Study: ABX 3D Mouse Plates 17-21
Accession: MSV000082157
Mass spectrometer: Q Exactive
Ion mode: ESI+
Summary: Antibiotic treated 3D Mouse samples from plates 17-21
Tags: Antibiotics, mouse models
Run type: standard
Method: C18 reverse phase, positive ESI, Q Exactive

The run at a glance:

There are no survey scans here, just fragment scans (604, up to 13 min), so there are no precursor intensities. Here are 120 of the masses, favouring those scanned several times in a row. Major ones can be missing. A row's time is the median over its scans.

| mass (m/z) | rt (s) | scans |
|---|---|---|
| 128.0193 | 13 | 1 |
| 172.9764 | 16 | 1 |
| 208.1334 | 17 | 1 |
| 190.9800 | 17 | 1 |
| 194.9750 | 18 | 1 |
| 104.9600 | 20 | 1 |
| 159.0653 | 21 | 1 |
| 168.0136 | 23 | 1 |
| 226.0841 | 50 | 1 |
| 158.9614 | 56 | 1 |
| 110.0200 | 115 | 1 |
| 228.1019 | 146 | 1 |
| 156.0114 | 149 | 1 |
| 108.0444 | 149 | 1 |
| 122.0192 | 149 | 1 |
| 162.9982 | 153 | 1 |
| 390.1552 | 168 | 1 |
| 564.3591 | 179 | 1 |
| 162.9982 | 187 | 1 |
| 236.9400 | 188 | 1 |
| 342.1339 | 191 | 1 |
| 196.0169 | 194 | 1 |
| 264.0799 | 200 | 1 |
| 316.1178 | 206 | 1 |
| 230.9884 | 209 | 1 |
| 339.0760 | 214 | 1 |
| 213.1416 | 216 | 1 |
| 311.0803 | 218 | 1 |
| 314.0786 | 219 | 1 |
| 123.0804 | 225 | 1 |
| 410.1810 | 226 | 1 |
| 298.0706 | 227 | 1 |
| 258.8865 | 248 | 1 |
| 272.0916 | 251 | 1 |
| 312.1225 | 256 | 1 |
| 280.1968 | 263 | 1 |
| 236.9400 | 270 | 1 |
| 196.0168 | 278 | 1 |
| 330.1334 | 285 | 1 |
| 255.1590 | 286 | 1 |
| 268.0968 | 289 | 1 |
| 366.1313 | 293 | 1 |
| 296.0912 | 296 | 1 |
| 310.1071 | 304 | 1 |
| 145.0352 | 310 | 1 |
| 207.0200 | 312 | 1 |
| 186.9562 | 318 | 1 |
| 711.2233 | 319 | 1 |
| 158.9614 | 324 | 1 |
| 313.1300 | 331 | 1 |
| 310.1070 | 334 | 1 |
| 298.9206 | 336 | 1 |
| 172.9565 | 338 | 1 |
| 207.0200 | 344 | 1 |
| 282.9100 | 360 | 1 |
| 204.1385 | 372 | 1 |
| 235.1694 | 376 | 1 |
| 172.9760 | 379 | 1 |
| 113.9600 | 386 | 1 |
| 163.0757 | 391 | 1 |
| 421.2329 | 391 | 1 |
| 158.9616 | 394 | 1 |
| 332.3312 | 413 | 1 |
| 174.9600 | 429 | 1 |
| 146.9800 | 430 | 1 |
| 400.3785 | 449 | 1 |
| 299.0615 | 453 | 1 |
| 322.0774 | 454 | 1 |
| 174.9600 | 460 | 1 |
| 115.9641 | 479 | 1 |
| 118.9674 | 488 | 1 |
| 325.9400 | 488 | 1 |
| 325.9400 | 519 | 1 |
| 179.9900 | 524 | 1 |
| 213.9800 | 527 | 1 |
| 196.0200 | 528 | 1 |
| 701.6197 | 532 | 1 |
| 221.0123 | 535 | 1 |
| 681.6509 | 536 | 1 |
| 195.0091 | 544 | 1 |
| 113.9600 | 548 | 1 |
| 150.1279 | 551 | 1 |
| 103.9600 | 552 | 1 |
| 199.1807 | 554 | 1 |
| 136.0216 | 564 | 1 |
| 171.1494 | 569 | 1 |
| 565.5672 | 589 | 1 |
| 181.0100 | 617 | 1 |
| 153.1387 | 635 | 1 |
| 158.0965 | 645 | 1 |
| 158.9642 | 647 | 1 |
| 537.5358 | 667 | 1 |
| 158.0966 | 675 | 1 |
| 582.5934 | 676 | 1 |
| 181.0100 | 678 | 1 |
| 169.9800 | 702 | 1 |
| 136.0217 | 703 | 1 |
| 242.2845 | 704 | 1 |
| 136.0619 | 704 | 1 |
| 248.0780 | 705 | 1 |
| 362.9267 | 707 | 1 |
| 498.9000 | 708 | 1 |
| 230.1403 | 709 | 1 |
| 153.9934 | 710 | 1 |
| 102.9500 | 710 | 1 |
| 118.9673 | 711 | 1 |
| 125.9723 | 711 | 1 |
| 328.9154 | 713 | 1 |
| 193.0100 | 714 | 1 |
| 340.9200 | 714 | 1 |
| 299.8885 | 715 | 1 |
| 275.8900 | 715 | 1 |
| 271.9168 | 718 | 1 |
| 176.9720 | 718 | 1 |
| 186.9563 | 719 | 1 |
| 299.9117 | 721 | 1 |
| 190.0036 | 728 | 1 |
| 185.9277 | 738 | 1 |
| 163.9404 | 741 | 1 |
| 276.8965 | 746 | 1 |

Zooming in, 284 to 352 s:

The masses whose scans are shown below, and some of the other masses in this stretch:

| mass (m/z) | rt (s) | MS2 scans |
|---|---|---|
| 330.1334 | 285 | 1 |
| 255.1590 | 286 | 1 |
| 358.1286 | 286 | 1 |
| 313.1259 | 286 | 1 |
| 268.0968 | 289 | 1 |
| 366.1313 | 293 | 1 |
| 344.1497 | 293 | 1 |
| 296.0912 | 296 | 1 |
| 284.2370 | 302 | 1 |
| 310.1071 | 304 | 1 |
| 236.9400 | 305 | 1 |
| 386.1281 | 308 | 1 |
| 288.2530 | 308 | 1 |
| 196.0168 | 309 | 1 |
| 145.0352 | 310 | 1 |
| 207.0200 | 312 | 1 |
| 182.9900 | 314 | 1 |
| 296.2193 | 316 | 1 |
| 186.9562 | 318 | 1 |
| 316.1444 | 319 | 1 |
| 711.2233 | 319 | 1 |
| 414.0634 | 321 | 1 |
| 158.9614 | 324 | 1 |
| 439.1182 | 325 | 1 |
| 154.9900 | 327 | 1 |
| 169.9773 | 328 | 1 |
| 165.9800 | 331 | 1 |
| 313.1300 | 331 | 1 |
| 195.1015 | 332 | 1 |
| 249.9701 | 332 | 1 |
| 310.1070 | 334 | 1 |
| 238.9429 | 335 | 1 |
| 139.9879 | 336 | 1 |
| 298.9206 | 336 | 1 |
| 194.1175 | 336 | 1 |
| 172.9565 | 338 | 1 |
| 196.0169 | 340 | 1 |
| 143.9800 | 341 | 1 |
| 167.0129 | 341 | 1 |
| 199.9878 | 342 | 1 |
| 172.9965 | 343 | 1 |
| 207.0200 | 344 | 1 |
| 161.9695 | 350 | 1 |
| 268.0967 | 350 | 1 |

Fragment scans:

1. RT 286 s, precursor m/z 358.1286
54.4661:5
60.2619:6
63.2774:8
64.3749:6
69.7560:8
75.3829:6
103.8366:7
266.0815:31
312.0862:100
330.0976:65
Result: C19H20NO6+; most likely C19H19NO6 as [M+H]+. No structure assigned. Confidence 0.86.
Peaks:
266.0815 C16H12NO3+ (C3H8O3 lost)
312.0862 C17H14NO5+ (C2H6O lost)
330.0976 C17H16NO6+ (C2H4 lost)

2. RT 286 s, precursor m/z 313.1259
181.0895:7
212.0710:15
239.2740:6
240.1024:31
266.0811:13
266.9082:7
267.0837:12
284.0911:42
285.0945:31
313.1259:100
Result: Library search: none. No formula scored well. Mass differences fit C2H4 to 285.0945, C2H6O to 267.0837.

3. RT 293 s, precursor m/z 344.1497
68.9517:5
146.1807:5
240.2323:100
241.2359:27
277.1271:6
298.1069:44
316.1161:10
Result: Best ion formula, uncertain: C19H22NO5+. Much of the strong signal is not assigned to this ion.

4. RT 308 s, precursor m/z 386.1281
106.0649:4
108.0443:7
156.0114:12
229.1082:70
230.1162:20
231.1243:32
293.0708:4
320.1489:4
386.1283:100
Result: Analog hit: Sulfapyrazole | Cc1cc(NS(=O)(=O)c2ccc(N)cc2)n(-c2ccccc2)n1 | [M+H]+ | delta +57.0215 | +C2H3NO. So [M+H]+ of C18H19N5O3S. The link is tentative.
Peaks:
106.0649 C7H8N+
108.0443 C6H6NO+
156.0114 C6H6NO2S+
229.1082 C12H13N4O+
230.1162 C12H14N4O+•
231.1243 C12H15N4O+
293.0708 C12H13N4O3S+ (C6H7N lost)
386.1283 C18H20N5O3S+ precursor

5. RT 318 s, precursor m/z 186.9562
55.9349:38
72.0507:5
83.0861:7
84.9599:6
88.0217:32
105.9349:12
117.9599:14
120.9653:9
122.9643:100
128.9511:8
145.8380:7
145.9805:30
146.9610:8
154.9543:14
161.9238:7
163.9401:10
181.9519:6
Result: Reads as inorganic or metal-containing ion. Confidence 0.80.

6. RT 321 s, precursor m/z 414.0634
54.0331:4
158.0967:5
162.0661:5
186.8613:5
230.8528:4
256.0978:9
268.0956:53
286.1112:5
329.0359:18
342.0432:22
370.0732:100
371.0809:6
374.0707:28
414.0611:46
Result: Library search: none. Formula candidates: C20H16NO7S+, score 0.22. Mass differences fit CO2 to 370.0732.

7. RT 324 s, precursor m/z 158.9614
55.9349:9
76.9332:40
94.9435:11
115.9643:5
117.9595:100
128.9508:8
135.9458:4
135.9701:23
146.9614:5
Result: Reads as salt cluster ion. Confidence 0.80.

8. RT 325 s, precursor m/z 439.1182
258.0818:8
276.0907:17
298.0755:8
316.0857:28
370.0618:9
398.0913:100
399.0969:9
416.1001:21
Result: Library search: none. Formula candidates: C19H23N2O8S+, score 0.12.

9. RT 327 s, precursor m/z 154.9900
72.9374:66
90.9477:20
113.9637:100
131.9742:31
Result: Reads as inorganic or metal-containing ion. Confidence 0.80.

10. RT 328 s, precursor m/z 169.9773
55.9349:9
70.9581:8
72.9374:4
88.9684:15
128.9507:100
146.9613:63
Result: Reads as inorganic or metal-containing ion. Confidence 0.80.

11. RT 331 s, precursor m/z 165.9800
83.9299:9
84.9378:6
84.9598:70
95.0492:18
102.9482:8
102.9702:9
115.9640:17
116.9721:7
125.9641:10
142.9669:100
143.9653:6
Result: Reads as inorganic or metal-containing ion. Confidence 0.80.

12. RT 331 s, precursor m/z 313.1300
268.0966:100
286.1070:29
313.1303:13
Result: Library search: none. Formula candidates: C16H17N4O3+, score 0.71. Top candidate: [M+H]+ of C16H16N4O3.

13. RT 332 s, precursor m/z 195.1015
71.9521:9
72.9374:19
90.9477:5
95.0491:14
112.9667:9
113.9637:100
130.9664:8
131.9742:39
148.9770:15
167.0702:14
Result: C11H15O3+; most likely C11H14O3 as [M+H]+. No structure assigned. Much of the strong signal is not assigned to this ion.

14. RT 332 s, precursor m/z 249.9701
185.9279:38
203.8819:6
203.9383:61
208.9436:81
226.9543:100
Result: Reads as inorganic or metal-containing ion. Confidence 0.80.

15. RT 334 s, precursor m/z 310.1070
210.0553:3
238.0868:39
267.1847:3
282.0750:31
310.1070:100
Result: Ion formula C18H16NO4+; adduct and structure open. Confidence 0.98.
Candidates for C18H15NO4 [M+H]+, with the chance of each:
ethyl 4-(1,3-dioxo-4H-isoquinolin-2-yl)benzoate, CCOC(=O)c1ccc(N2C(=O)Cc3ccccc3C2=O)cc1 0.06
ethyl 2-(4-hydroxyphenyl)-4-oxoquinoline-1-carboxylate, CCOC(=O)n1c(-c2ccc(O)cc2)cc(=O)c2ccccc21 0.03
ethyl N-(2-oxo-3-phenylchromen-7-yl)carbamate, CCOC(=O)Nc1ccc2cc(-c3ccccc3)c(=O)oc2c1 0.03
something else 0.88
Peaks:
210.0553 C13H8NO2+
238.0868 C15H12NO2+ (C3H4O2 lost)
282.0750 C16H12NO4+ (C2H4 lost)
310.1070 C18H16NO4+ precursor

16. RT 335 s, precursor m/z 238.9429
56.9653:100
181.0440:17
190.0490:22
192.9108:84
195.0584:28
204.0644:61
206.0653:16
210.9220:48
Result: Reads as inorganic or metal-containing ion. Confidence 0.80.

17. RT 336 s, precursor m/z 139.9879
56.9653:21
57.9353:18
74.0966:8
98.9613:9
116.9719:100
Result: Reads as inorganic or metal-containing ion. Confidence 0.80.

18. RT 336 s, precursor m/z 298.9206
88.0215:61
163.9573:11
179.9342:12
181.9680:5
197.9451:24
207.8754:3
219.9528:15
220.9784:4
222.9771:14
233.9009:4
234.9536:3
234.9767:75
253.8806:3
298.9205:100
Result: Reads as inorganic or metal-containing ion. Confidence 0.80.

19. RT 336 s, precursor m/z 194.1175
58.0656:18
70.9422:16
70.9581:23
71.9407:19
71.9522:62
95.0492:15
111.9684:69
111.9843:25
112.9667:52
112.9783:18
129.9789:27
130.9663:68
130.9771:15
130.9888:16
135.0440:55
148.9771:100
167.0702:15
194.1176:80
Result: Ion formula C11H16NO2+; adduct and structure open. Much of the strong signal is not assigned to this ion.

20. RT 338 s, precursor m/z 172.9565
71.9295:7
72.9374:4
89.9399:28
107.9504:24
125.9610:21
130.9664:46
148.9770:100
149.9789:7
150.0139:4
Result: Reads as inorganic or metal-containing ion. Confidence 0.80.

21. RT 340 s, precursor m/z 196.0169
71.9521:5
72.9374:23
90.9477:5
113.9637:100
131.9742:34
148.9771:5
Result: Reads as inorganic or metal-containing ion. Confidence 0.80.

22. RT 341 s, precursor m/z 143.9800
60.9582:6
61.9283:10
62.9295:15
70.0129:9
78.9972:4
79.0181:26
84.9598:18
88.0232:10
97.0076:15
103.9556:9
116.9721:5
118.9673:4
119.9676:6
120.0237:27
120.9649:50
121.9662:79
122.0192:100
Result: Reads as inorganic or metal-containing ion. Confidence 0.80.

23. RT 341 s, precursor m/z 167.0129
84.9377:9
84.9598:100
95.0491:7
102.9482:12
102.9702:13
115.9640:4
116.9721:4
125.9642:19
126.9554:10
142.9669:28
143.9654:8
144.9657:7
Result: Reads as inorganic or metal-containing ion. Confidence 0.80.

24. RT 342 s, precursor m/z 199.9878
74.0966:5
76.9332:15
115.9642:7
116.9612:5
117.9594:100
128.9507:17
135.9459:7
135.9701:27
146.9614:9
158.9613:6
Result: Reads as inorganic or metal-containing ion. Confidence 0.80.

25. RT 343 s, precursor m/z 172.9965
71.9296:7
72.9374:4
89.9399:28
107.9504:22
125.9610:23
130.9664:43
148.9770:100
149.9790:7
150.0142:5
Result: Reads as inorganic or metal-containing ion. Confidence 0.80.

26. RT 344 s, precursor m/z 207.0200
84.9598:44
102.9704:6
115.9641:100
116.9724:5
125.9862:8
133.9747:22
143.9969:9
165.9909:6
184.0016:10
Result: Reads as inorganic or metal-containing ion. Confidence 0.80.

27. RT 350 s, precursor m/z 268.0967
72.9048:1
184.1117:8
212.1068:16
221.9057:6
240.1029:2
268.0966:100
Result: Ion formula C16H14NO3+; adduct and structure open. Confidence 1.00. Class: Coumarins and derivatives.
Peaks:
184.1117 C13H14N+ (C3O3 lost)
212.1068 C14H14NO+ (C2O2 lost)
240.1029 C15H14NO2+ (CO lost)
268.0966 C16H14NO3+ precursor

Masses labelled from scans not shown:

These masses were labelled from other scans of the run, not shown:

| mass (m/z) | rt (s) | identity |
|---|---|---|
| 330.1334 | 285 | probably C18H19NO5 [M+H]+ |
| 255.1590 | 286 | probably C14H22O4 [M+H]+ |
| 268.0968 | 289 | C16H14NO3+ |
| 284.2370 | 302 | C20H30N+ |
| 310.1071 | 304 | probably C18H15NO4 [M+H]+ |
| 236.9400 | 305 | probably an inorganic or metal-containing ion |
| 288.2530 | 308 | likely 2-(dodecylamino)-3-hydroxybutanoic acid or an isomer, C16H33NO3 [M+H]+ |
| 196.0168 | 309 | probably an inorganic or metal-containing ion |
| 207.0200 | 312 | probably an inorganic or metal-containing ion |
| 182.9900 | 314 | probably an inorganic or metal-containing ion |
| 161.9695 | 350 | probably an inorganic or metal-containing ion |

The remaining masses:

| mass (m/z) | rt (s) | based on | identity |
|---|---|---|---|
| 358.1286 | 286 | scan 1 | probably C19H19NO6 [M+H]+ |
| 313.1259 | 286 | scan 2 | unassigned |
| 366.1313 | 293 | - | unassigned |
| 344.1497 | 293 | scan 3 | tentatively C19H22NO5+ (the spectrum may be mixed) |
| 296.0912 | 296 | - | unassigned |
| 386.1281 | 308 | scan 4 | probably C18H19N5O3S [M+H]+ |
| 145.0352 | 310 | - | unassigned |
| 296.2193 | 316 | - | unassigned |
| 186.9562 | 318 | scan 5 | probably an inorganic or metal-containing ion |
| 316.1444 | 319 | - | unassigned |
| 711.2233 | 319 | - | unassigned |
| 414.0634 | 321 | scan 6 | unassigned |
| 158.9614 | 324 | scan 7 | probably a salt cluster ion |
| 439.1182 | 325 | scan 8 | unassigned |
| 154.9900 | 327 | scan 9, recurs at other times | probably an inorganic or metal-containing ion (perhaps background, or a peak's tail) |
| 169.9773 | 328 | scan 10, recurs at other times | probably an inorganic or metal-containing ion (perhaps background, or a peak's tail) |
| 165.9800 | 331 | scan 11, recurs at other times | probably an inorganic or metal-containing ion (perhaps background, or a peak's tail) |
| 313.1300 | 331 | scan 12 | unassigned |
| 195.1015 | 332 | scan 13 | probably C11H14O3 [M+H]+ (the spectrum may be mixed) |
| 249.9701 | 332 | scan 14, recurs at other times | probably an inorganic or metal-containing ion (perhaps background, or a peak's tail) |
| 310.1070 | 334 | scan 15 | C18H16NO4+ |
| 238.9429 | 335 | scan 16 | probably an inorganic or metal-containing ion |
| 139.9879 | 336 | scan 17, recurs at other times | probably an inorganic or metal-containing ion (perhaps background, or a peak's tail) |
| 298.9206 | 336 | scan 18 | probably an inorganic or metal-containing ion |
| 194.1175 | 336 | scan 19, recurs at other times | probably C11H16NO2+ (the spectrum may be mixed) (perhaps background, or a peak's tail) |
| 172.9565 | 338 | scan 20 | probably an inorganic or metal-containing ion |
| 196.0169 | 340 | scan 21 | probably an inorganic or metal-containing ion |
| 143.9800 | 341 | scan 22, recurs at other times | probably an inorganic or metal-containing ion (perhaps background, or a peak's tail) |
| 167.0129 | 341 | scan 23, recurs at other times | probably an inorganic or metal-containing ion (perhaps background, or a peak's tail) |
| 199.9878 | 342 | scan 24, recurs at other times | probably an inorganic or metal-containing ion (perhaps background, or a peak's tail) |
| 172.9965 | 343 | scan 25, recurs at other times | probably an inorganic or metal-containing ion (perhaps background, or a peak's tail) |
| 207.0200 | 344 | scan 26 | probably an inorganic or metal-containing ion |
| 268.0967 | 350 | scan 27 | C16H14NO3+ |